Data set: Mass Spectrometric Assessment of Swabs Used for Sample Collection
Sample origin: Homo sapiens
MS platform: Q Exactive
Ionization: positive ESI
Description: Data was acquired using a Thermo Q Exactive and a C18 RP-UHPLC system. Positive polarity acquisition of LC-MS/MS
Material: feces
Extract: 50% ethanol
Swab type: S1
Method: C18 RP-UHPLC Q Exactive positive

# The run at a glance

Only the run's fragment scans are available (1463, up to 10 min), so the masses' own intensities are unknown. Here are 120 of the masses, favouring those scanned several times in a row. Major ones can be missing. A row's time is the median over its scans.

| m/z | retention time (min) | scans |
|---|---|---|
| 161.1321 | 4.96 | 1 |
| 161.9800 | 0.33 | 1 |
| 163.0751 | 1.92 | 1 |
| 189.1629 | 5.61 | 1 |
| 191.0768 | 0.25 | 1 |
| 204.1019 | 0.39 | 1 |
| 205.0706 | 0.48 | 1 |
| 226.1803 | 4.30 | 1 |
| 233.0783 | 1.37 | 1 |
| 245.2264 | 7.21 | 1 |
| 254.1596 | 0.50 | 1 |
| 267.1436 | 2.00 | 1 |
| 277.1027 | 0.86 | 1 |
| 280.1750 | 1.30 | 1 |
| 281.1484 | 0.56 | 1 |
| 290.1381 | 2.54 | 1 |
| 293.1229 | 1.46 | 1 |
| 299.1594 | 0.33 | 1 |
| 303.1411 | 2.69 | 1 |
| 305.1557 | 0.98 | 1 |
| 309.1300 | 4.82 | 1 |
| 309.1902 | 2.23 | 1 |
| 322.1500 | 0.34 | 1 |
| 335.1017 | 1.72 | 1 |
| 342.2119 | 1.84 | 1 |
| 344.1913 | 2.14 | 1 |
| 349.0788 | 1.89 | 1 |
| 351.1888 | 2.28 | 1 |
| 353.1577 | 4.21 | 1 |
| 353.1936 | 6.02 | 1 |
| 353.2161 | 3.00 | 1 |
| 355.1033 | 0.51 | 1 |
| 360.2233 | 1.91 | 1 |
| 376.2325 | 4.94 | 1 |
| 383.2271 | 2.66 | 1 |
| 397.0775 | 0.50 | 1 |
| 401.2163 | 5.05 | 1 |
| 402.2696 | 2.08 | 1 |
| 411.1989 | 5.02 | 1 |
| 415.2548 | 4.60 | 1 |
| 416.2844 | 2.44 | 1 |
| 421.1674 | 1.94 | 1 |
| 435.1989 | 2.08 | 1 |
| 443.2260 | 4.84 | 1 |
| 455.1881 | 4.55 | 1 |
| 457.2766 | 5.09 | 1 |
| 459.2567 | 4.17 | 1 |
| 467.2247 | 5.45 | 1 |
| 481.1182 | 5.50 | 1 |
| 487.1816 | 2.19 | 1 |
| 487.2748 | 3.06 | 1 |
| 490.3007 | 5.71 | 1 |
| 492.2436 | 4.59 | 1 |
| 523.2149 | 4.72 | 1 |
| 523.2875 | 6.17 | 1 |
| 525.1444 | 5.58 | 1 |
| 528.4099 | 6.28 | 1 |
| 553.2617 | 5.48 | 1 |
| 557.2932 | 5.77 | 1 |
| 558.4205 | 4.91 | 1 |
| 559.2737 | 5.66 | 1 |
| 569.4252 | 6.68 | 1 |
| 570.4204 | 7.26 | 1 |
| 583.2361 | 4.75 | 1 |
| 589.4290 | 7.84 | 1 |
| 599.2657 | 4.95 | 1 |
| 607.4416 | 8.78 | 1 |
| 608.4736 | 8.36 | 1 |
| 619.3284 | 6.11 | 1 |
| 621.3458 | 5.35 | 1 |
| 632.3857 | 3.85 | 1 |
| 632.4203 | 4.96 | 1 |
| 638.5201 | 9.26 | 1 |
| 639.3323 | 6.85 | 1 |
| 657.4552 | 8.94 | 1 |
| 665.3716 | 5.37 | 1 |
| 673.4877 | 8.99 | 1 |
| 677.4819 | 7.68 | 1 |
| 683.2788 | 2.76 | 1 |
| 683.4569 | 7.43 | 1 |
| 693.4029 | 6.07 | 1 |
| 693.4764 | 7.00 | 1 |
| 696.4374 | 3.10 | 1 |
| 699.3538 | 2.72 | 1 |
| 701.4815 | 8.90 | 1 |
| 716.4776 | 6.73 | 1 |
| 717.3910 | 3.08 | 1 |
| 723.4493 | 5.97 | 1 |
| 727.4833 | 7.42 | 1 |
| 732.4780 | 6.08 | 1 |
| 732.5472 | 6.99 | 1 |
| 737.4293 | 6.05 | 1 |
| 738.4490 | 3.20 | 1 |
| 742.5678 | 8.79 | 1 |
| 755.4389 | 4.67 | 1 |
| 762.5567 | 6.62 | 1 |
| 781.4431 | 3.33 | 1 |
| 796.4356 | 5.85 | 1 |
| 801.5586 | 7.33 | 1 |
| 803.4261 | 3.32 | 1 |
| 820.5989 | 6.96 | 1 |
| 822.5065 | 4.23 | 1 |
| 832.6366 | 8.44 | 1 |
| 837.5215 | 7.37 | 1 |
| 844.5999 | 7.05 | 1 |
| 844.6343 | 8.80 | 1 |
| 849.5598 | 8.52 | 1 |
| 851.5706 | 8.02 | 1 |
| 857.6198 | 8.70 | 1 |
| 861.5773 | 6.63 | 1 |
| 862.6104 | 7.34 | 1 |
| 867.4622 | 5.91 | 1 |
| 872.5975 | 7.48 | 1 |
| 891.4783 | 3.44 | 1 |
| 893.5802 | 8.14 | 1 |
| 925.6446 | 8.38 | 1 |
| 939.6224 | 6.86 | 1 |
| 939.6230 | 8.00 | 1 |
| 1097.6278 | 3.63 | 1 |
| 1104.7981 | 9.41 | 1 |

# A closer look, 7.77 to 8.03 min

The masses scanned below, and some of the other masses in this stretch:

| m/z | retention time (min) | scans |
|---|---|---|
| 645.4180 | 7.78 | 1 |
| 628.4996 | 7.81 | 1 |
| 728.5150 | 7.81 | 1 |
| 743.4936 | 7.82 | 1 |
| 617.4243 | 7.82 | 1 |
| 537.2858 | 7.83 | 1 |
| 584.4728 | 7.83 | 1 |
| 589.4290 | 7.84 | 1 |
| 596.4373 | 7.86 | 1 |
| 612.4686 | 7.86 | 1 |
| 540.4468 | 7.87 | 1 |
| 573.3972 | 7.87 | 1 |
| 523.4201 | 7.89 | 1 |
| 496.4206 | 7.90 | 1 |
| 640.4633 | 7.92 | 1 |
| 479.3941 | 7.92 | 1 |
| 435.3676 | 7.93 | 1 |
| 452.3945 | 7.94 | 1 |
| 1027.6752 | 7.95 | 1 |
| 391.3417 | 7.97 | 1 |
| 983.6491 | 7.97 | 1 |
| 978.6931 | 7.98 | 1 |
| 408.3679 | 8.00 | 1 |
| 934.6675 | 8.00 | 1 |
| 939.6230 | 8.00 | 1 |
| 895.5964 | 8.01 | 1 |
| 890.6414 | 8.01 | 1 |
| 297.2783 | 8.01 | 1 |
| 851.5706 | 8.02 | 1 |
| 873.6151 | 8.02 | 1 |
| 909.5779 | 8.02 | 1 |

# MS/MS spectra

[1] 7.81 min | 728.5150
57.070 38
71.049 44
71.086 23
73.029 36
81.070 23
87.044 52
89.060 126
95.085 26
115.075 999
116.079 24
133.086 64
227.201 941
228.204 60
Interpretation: Ion C36H74NO13+, likely [M+NH4]+ of C36H70O13; structure open. (p = 0.71).
Fragment ions: 227.201 = C14H27O2+ | 115.075 = C6H11O2+ | 89.060 = C4H9O2+ | 87.044 = C4H7O2+ | 71.049 = C4H7O+

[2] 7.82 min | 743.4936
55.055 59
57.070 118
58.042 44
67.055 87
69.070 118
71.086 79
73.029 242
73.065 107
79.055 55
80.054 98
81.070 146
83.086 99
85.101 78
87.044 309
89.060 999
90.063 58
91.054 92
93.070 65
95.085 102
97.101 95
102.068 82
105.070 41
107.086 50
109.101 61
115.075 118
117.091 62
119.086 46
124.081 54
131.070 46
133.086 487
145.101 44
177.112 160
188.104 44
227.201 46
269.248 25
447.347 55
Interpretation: Tentative formulas, best first: C40H71O12+ 0.61. Top candidate: [M+H]+ of C40H70O12. Assuming C40H71O12+: fragment formulas: 447.347 C28H47O4+, 227.201 C14H27O2+, 145.101 C11H13+, 131.070 C6H11O3+, 119.086 C9H11+, 117.091 C6H13O2+, 115.075 C6H11O2+, 109.101 C8H13+, 107.086 C8H11+, 105.070 C8H9+, 97.101 C7H13+, 95.085 C7H11+, 93.070 C7H9+, 91.054 C7H7+, 89.060 C4H9O2+, 87.044 C4H7O2+, 85.101 C6H13+, 83.086 C6H11+, 81.070 C6H9+, 79.055 C6H7+, 73.065 C4H9O+, 73.029 C3H5O2+, 71.086 C5H11+, 69.070 C5H9+, 67.055 C5H7+, 57.070 C4H9+, 55.055 C4H7+.

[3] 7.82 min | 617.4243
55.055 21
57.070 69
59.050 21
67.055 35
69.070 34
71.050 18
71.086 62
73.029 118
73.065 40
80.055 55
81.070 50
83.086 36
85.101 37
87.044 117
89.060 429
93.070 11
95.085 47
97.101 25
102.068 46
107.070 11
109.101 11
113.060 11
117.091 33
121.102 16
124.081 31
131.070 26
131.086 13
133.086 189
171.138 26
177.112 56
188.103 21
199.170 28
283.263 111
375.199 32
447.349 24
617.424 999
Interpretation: Ion formula probably C31H62NaO10+. This ion alone may not settle the call. (p = 0.74).
Fragment ions: 617.424 = C31H62NaO10+ precursor | 447.349 = C28H47O4+ | 375.199 = C16H32NaO8+ | 283.263 = C18H35O2+ | 199.170 = C12H23O2+ | 171.138 = C10H19O2+ | 131.070 = C6H11O3+ | 117.091 = C6H13O2+ | 97.101 = C7H13+ | 95.085 = C7H11+ | 89.060 = C4H9O2+ | 87.044 = C4H7O2+ | 85.101 = C6H13+ | 83.086 = C6H11+ | 81.070 = C6H9+ | 73.065 = C4H9O+ | 73.029 = C3H5O2+ | 71.086 = C5H11+ | 71.050 = C4H7O+ | 69.070 = C5H9+ | 67.055 = C5H7+ | 59.050 = C3H7O+ | 57.070 = C4H9+ | 55.055 = C4H7+

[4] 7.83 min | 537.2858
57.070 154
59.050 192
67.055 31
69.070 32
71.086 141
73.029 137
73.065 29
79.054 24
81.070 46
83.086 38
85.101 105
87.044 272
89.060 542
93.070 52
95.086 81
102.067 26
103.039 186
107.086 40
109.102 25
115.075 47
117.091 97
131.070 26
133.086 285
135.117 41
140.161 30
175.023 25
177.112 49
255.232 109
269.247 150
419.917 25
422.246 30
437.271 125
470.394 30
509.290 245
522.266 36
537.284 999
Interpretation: Ion formula probably C33H37N4O3+. This scan alone may not settle the call. (p = 0.78).
Fragment ions: 537.284 = C33H37N4O3+ precursor | 509.290 = C32H37N4O2+ loss of CO | 437.271 = C29H33N4+ | 422.246 = C25H32N3O3+ | 135.117 = C10H15+ | 131.070 = C6H11O3+ | 117.091 = C6H13O2+ | 115.075 = C6H11O2+ | 109.102 = C8H13+ | 107.086 = C8H11+ | 103.039 = C4H7O3+ | 95.086 = C7H11+ | 93.070 = C7H9+ | 87.044 = C4H7O2+ | 85.101 = C6H13+ | 83.086 = C6H11+ | 81.070 = C6H9+ | 79.054 = C6H7+ | 73.065 = C4H9O+ | 73.029 = C3H5O2+ | 71.086 = C5H11+ | 69.070 = C5H9+ | 67.055 = C5H7+ | 59.050 = C3H7O+ | 57.070 = C4H9+

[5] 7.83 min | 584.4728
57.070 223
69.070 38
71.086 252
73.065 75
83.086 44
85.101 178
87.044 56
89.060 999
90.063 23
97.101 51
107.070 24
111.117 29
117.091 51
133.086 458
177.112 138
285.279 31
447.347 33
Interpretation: Tentatively CCCCCCCCCCCCCCOCCOCCOCCOCCOCCOCCOCCOCCO or a related isomer (C30H62O9, [M+NH4]+). (p = 0.50).
Fragment ions: 117.091 = C6H13O2+ | 97.101 = C7H13+ | 89.060 = C4H9O2+ | 87.044 = C4H7O2+ | 85.101 = C6H13+ | 83.086 = C6H11+ | 73.065 = C4H9O+ | 71.086 = C5H11+ | 57.070 = C4H9+

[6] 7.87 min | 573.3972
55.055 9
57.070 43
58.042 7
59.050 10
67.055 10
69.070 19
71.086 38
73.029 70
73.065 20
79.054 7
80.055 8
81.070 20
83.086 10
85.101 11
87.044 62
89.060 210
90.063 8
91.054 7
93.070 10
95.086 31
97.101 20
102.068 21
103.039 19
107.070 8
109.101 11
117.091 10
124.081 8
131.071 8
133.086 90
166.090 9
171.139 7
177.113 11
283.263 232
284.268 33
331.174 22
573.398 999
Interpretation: Fragments with one fitting formula: 103.039 C4H7O3+, 97.101 C7H13+, 95.086 C7H11+, 89.060 C4H9O2+, 87.044 C4H7O2+, 81.070 C6H9+, 73.065 C4H9O+, 73.029 C3H5O2+, 71.086 C5H11+, 69.070 C5H9+, 57.070 C4H9+. Often a marker: 89.060 (polyethylene glycol unit); isomers are possible. Tentative formulas, best first: C31H57O9+ 0.14; C29H58NaO9+ 0.11.

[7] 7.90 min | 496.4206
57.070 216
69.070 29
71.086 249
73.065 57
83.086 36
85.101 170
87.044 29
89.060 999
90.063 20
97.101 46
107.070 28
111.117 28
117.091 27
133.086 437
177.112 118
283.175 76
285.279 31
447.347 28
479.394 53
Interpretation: Tentatively 3,6,9,12,15,18-Hexaoxadotriacontan-1-ol, CCCCCCCCCCCCCCOCCOCCOCCOCCOCCOCCO or a related isomer (C26H54O7, [M+NH4]+). (p = 0.58).
Fragment ions: 479.394 = C26H55O7+ loss of NH3 | 283.175 = C12H27O7+ | 97.101 = C7H13+ | 85.101 = C6H13+ | 73.065 = C4H9O+ | 71.086 = C5H11+ | 57.070 = C4H9+

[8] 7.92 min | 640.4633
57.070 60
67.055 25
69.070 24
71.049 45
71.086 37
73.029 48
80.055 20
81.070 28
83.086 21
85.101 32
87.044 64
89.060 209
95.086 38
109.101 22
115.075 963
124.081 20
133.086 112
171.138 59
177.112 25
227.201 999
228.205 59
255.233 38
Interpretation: Ion C32H66NO11+, likely [M+NH4]+ of C32H62O11; structure open. (p = 0.75).
Ranked candidates for C32H62O11 [M+NH4]+: CCCCCCCCCCCC(=O)OCCOCCOCCOCCOCCOCCOCCOCCOC(=O)CCC: 0.18 | C=COCCOCCOCCOCCOCCOCCOCCOCCOCCOC(=O)CCCCCCCCCCC: 0.12 | CCCCCCCC(=O)OCCOCCOCCOCCOCCOCCOCCOCCOC(=O)CCCCCCC: 0.06 | something else: 0.64
Fragment ions: 227.201 = C14H27O2+ | 171.138 = C10H19O2+ | 115.075 = C6H11O2+ | 89.060 = C4H9O2+ | 87.044 = C4H7O2+ | 73.029 = C3H5O2+ | 71.049 = C4H7O+ | 57.070 = C4H9+

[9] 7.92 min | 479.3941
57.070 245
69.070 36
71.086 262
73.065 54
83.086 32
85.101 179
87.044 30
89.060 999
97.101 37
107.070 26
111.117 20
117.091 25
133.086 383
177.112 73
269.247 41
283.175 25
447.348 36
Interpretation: Comes out with scan 7, and the two masses fit one molecule, C26H54O7, as [M+NH4]+ there and [M+H]+ here. Tentatively 3,6,9,12,15,18-Hexaoxadotriacontan-1-ol, CCCCCCCCCCCCCCOCCOCCOCCOCCOCCOCCO or a related isomer (C26H54O7, [M+H]+). (p = 0.67). Likely class: Organooxygen compounds.
Fragment ions: 85.101 = C6H13+ | 73.065 = C4H9O+ | 71.086 = C5H11+ | 57.070 = C4H9+

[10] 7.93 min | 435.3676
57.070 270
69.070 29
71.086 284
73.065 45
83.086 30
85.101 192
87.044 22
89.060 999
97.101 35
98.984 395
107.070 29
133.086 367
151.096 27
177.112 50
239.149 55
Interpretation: Tentatively CCCCCCCCCCCCCCOCCOCCOCCOCCOCCO or a related isomer (C24H50O6, [M+H]+). (p = 0.53).
Fragment ions: 239.149 = C10H23O6+ | 85.101 = C6H13+ | 73.065 = C4H9O+ | 71.086 = C5H11+ | 57.070 = C4H9+

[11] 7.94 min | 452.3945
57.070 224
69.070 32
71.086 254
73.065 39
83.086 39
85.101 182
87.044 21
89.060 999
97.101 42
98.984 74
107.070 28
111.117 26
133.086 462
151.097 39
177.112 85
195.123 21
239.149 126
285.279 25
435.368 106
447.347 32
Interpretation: Elutes with scan 10, and the two masses fit one molecule, C24H50O6, as [M+H]+ there and [M+NH4]+ here. Tentatively CCCCCCCCCCCCCCOCCOCCOCCOCCOCCO or a related isomer (C24H50O6, [M+NH4]+). (p = 0.55). Likely class: Organooxygen compounds.
Fragment ions: 435.368 = C24H51O6+ loss of NH3 | 239.149 = C10H23O6+ | 97.101 = C7H13+ | 85.101 = C6H13+ | 71.086 = C5H11+ | 57.070 = C4H9+

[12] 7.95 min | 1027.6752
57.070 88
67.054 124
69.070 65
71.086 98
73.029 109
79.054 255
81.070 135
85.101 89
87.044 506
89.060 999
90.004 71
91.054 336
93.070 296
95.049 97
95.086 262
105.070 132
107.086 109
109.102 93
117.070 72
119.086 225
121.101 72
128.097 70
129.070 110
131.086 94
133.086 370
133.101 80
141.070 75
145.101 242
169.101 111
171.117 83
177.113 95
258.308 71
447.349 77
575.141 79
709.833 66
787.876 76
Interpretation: Ion C50H100NaO19+, likely [M+Na]+ of C50H100O19; structure open. This ion alone may not settle the call. (p = 0.79).
Fragment ions: 171.117 = C13H15+ | 169.101 = C13H13+ | 145.101 = C11H13+ | 141.070 = C11H9+ | 131.086 = C10H11+ | 129.070 = C10H9+ | 121.101 = C9H13+ | 119.086 = C9H11+ | 117.070 = C9H9+ | 109.102 = C8H13+ | 107.086 = C8H11+ | 105.070 = C8H9+ | 95.086 = C7H11+ | 95.049 = C6H7O+ | 93.070 = C7H9+ | 91.054 = C7H7+ | 89.060 = C4H9O2+ | 87.044 = C4H7O2+ | 85.101 = C6H13+ | 81.070 = C6H9+ | 79.054 = C6H7+ | 73.029 = C3H5O2+ | 71.086 = C5H11+ | 69.070 = C5H9+ | 67.054 = C5H7+ | 57.070 = C4H9+

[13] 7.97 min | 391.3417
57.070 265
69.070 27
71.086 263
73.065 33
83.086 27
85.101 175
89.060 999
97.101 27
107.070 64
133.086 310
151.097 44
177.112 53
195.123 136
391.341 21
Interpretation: Tentatively 2-[2-[2-(2-tetradecoxyethoxy)ethoxy]ethoxy]ethanol, CCCCCCCCCCCCCCOCCOCCOCCOCCO or a related isomer (C22H46O5, [M+H]+). (p = 0.65).
Fragment ions: 391.341 = C22H47O5+ precursor | 195.123 = C8H19O5+ | 151.097 = C6H15O4+ | 107.070 = C4H11O3+ | 85.101 = C6H13+ | 71.086 = C5H11+ | 57.070 = C4H9+

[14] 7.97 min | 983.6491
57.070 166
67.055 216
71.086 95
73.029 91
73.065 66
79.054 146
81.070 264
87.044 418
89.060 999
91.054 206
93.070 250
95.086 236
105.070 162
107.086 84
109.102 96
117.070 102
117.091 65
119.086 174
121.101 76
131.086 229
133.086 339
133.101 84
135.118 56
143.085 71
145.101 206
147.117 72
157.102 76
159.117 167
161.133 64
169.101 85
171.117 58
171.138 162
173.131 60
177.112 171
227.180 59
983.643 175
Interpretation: Ion C48H96NaO18+, likely [M+Na]+ of C48H96O18; structure open. This ion alone may not settle the call. (p = 0.86).
Fragment ions: 983.643 = C48H96NaO18+ precursor | 227.180 = C17H23+ | 171.138 = C10H19O2+ | 171.117 = C13H15+ | 169.101 = C13H13+ | 161.133 = C12H17+ | 159.117 = C12H15+ | 157.102 = C12H13+ | 147.117 = C11H15+ | 145.101 = C11H13+ | 143.085 = C11H11+ | 135.118 = C10H15+ | 131.086 = C10H11+ | 121.101 = C9H13+ | 119.086 = C9H11+ | 117.091 = C6H13O2+ | 117.070 = C9H9+ | 109.102 = C8H13+ | 107.086 = C8H11+ | 105.070 = C8H9+ | 95.086 = C7H11+ | 93.070 = C7H9+ | 91.054 = C7H7+ | 89.060 = C4H9O2+ | 87.044 = C4H7O2+ | 81.070 = C6H9+ | 79.054 = C6H7+ | 73.065 = C4H9O+ | 73.029 = C3H5O2+ | 71.086 = C5H11+ | 67.055 = C5H7+ | 57.070 = C4H9+

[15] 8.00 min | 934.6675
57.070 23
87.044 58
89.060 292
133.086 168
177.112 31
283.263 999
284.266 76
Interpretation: Likely CCCCCCCCCCCCCCCC(=O)OCCOCCOCCOCCOCCOCCOCCOCCOCCOCCOCCOCCOCCOCCOCCO or a close isomer (C46H92O17, [M+NH4]+). (p = 0.71).
Fragment ions: 283.263 = C18H35O2+ | 89.060 = C4H9O2+ | 87.044 = C4H7O2+

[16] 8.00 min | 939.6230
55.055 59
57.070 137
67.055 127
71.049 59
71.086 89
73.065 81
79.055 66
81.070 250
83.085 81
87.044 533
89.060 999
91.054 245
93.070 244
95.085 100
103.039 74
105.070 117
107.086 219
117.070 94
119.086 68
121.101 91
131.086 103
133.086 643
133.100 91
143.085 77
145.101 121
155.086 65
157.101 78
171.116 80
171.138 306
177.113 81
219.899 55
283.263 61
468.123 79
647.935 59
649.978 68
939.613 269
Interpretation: Comes out with scan 15, and the two masses fit one molecule, C46H92O17, as [M+NH4]+ there and [M+Na]+ here. Tentatively CCCCCCCCCCCCCCCC(=O)OCCOCCOCCOCCOCCOCCOCCOCCOCCOCCOCCOCCOCCOCCOCCO or a related isomer (C46H92O17, [M+Na]+). This ion alone may not settle the call. (p = 0.66).
Fragment ions: 939.613 = C46H92NaO17+ precursor | 283.263 = C18H35O2+ | 171.138 = C10H19O2+ | 157.101 = C12H13+ | 155.086 = C12H11+ | 145.101 = C11H13+ | 143.085 = C11H11+ | 131.086 = C10H11+ | 121.101 = C9H13+ | 119.086 = C9H11+ | 117.070 = C9H9+ | 107.086 = C8H11+ | 105.070 = C8H9+ | 103.039 = C4H7O3+ | 95.085 = C7H11+ | 93.070 = C7H9+ | 91.054 = C7H7+ | 89.060 = C4H9O2+ | 87.044 = C4H7O2+ | 83.085 = C6H11+ | 81.070 = C6H9+ | 79.055 = C6H7+ | 73.065 = C4H9O+ | 71.086 = C5H11+ | 71.049 = C4H7O+ | 67.055 = C5H7+ | 57.070 = C4H9+ | 55.055 = C4H7+

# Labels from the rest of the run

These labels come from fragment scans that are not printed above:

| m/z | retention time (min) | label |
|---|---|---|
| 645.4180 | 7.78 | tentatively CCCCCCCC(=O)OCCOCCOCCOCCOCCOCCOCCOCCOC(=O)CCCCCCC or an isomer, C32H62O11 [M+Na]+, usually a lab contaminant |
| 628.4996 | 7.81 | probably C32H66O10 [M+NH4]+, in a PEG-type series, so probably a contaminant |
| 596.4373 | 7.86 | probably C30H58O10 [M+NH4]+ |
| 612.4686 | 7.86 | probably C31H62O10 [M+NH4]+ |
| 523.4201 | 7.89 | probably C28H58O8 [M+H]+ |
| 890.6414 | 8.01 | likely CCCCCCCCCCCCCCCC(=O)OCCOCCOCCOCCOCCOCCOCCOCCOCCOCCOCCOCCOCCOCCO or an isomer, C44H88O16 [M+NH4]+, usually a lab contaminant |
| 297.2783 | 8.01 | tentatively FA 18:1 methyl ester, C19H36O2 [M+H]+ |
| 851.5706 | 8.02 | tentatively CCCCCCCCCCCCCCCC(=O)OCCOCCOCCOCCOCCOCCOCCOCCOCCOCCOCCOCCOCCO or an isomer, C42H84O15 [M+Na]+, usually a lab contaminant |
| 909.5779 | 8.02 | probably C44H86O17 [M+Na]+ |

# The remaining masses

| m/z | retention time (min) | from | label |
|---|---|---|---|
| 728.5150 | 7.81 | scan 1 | probably C36H70O13 [M+NH4]+ |
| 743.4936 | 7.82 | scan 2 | unknown |
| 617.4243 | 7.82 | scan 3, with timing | probably [M+Na]+ of the molecule that gives 612.4686 (C31H62O10) |
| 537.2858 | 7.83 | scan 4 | tentatively C33H37N4O3+ |
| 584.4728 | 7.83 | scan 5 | tentatively CCCCCCCCCCCCCCOCCOCCOCCOCCOCCOCCOCCOCCO or an isomer, C30H62O9 [M+NH4]+, usually a lab contaminant |
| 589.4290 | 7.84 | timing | probably [M+Na]+ of the molecule that gives 584.4728 (tentatively CCCCCCCCCCCCCCOCCOCCOCCOCCOCCOCCOCCOCCO or an isomer), usually a lab contaminant |
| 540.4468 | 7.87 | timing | probably [M+NH4]+ of the molecule that gives 523.4201 (C28H58O8) |
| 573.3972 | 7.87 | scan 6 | unknown |
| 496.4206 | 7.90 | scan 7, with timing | probably [M+NH4]+ of the molecule that gives 479.3941 (tentatively 3,6,9,12,15,18-Hexaoxadotriacontan-1-ol or an isomer), usually a lab contaminant |
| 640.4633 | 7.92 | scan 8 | probably C32H62O11 [M+NH4]+ |
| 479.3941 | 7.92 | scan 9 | tentatively 3,6,9,12,15,18-Hexaoxadotriacontan-1-ol or an isomer, C26H54O7 [M+H]+, usually a lab contaminant |
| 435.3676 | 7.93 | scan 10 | tentatively CCCCCCCCCCCCCCOCCOCCOCCOCCOCCO or an isomer, C24H50O6 [M+H]+, usually a lab contaminant |
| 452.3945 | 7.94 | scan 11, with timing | probably [M+NH4]+ of the molecule that gives 435.3676 (tentatively CCCCCCCCCCCCCCOCCOCCOCCOCCOCCO or an isomer), usually a lab contaminant |
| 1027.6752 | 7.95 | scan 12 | probably C50H100O19 [M+Na]+, in a PEG-type series, so probably a contaminant |
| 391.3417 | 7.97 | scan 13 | tentatively 2-[2-[2-(2-tetradecoxyethoxy)ethoxy]ethoxy]ethanol or an isomer, C22H46O5 [M+H]+, usually a lab contaminant |
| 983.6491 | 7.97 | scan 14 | probably C48H96O18 [M+Na]+, in a PEG-type series, so probably a contaminant |
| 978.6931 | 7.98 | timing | probably [M+NH4]+ of the molecule that gives 983.6491 (C48H96O18), in a PEG-type series, so probably a contaminant |
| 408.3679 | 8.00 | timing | probably [M+NH4]+ of the molecule that gives 391.3417 (C22H46O5), usually a lab contaminant |
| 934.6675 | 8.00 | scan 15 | likely CCCCCCCCCCCCCCCC(=O)OCCOCCOCCOCCOCCOCCOCCOCCOCCOCCOCCOCCOCCOCCOCCO or an isomer, C46H92O17 [M+NH4]+, usually a lab contaminant |
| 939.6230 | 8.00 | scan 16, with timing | probably [M+Na]+ of the molecule that gives 934.6675 (C46H92O17), usually a lab contaminant |
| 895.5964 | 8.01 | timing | probably [M+Na]+ of the molecule that gives 890.6414 (C44H88O16), usually a lab contaminant |
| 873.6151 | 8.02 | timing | probably [M+H]+ of the molecule that gives 890.6414 (C44H88O16), usually a lab contaminant |

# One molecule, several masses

- At 7.83 min, 2 masses probably come from one molecule, tentatively CCCCCCCCCCCCCCOCCOCCOCCOCCOCCOCCOCCOCCO or an isomer (C30H62O9), usually a lab contaminant: 584.4728 [M+NH4]+ and 589.4290 [M+Na]+.
- At 7.86 min, 2 masses probably come from one molecule, C31H62O10: 612.4686 [M+NH4]+ and 617.4243 [M+Na]+.
- At 7.89 min, 2 masses probably come from one molecule, C28H58O8: 523.4201 [M+H]+ and 540.4468 [M+NH4]+.
- At 7.92 min, 2 masses probably come from one molecule, tentatively 3,6,9,12,15,18-Hexaoxadotriacontan-1-ol or an isomer (C26H54O7), usually a lab contaminant: 479.3941 [M+H]+ and 496.4206 [M+NH4]+.
- At 7.93 min, 2 masses probably come from one molecule, tentatively CCCCCCCCCCCCCCOCCOCCOCCOCCOCCO or an isomer (C24H50O6), usually a lab contaminant: 435.3676 [M+H]+ and 452.3945 [M+NH4]+.
- At 7.97 min, 2 masses probably come from one molecule, tentatively 2-[2-[2-(2-tetradecoxyethoxy)ethoxy]ethoxy]ethanol or an isomer (C22H46O5), usually a lab contaminant: 391.3417 [M+H]+ and 408.3679 [M+NH4]+.
- At 7.97 min, 2 masses probably come from one molecule, C48H96O18, in a PEG-type series, so probably a contaminant: 983.6491 [M+Na]+ and 978.6931 [M+NH4]+.
- At 8.00 min, 2 masses probably come from one molecule, likely CCCCCCCCCCCCCCCC(=O)OCCOCCOCCOCCOCCOCCOCCOCCOCCOCCOCCOCCOCCOCCOCCO or an isomer (C46H92O17), usually a lab contaminant: 934.6675 [M+NH4]+ and 939.6230 [M+Na]+.
- At 8.01 min, 3 masses probably come from one molecule, likely CCCCCCCCCCCCCCCC(=O)OCCOCCOCCOCCOCCOCCOCCOCCOCCOCCOCCOCCOCCOCCO or an isomer (C44H88O16), usually a lab contaminant: 890.6414 [M+NH4]+, 873.6151 [M+H]+ and 895.5964 [M+Na]+.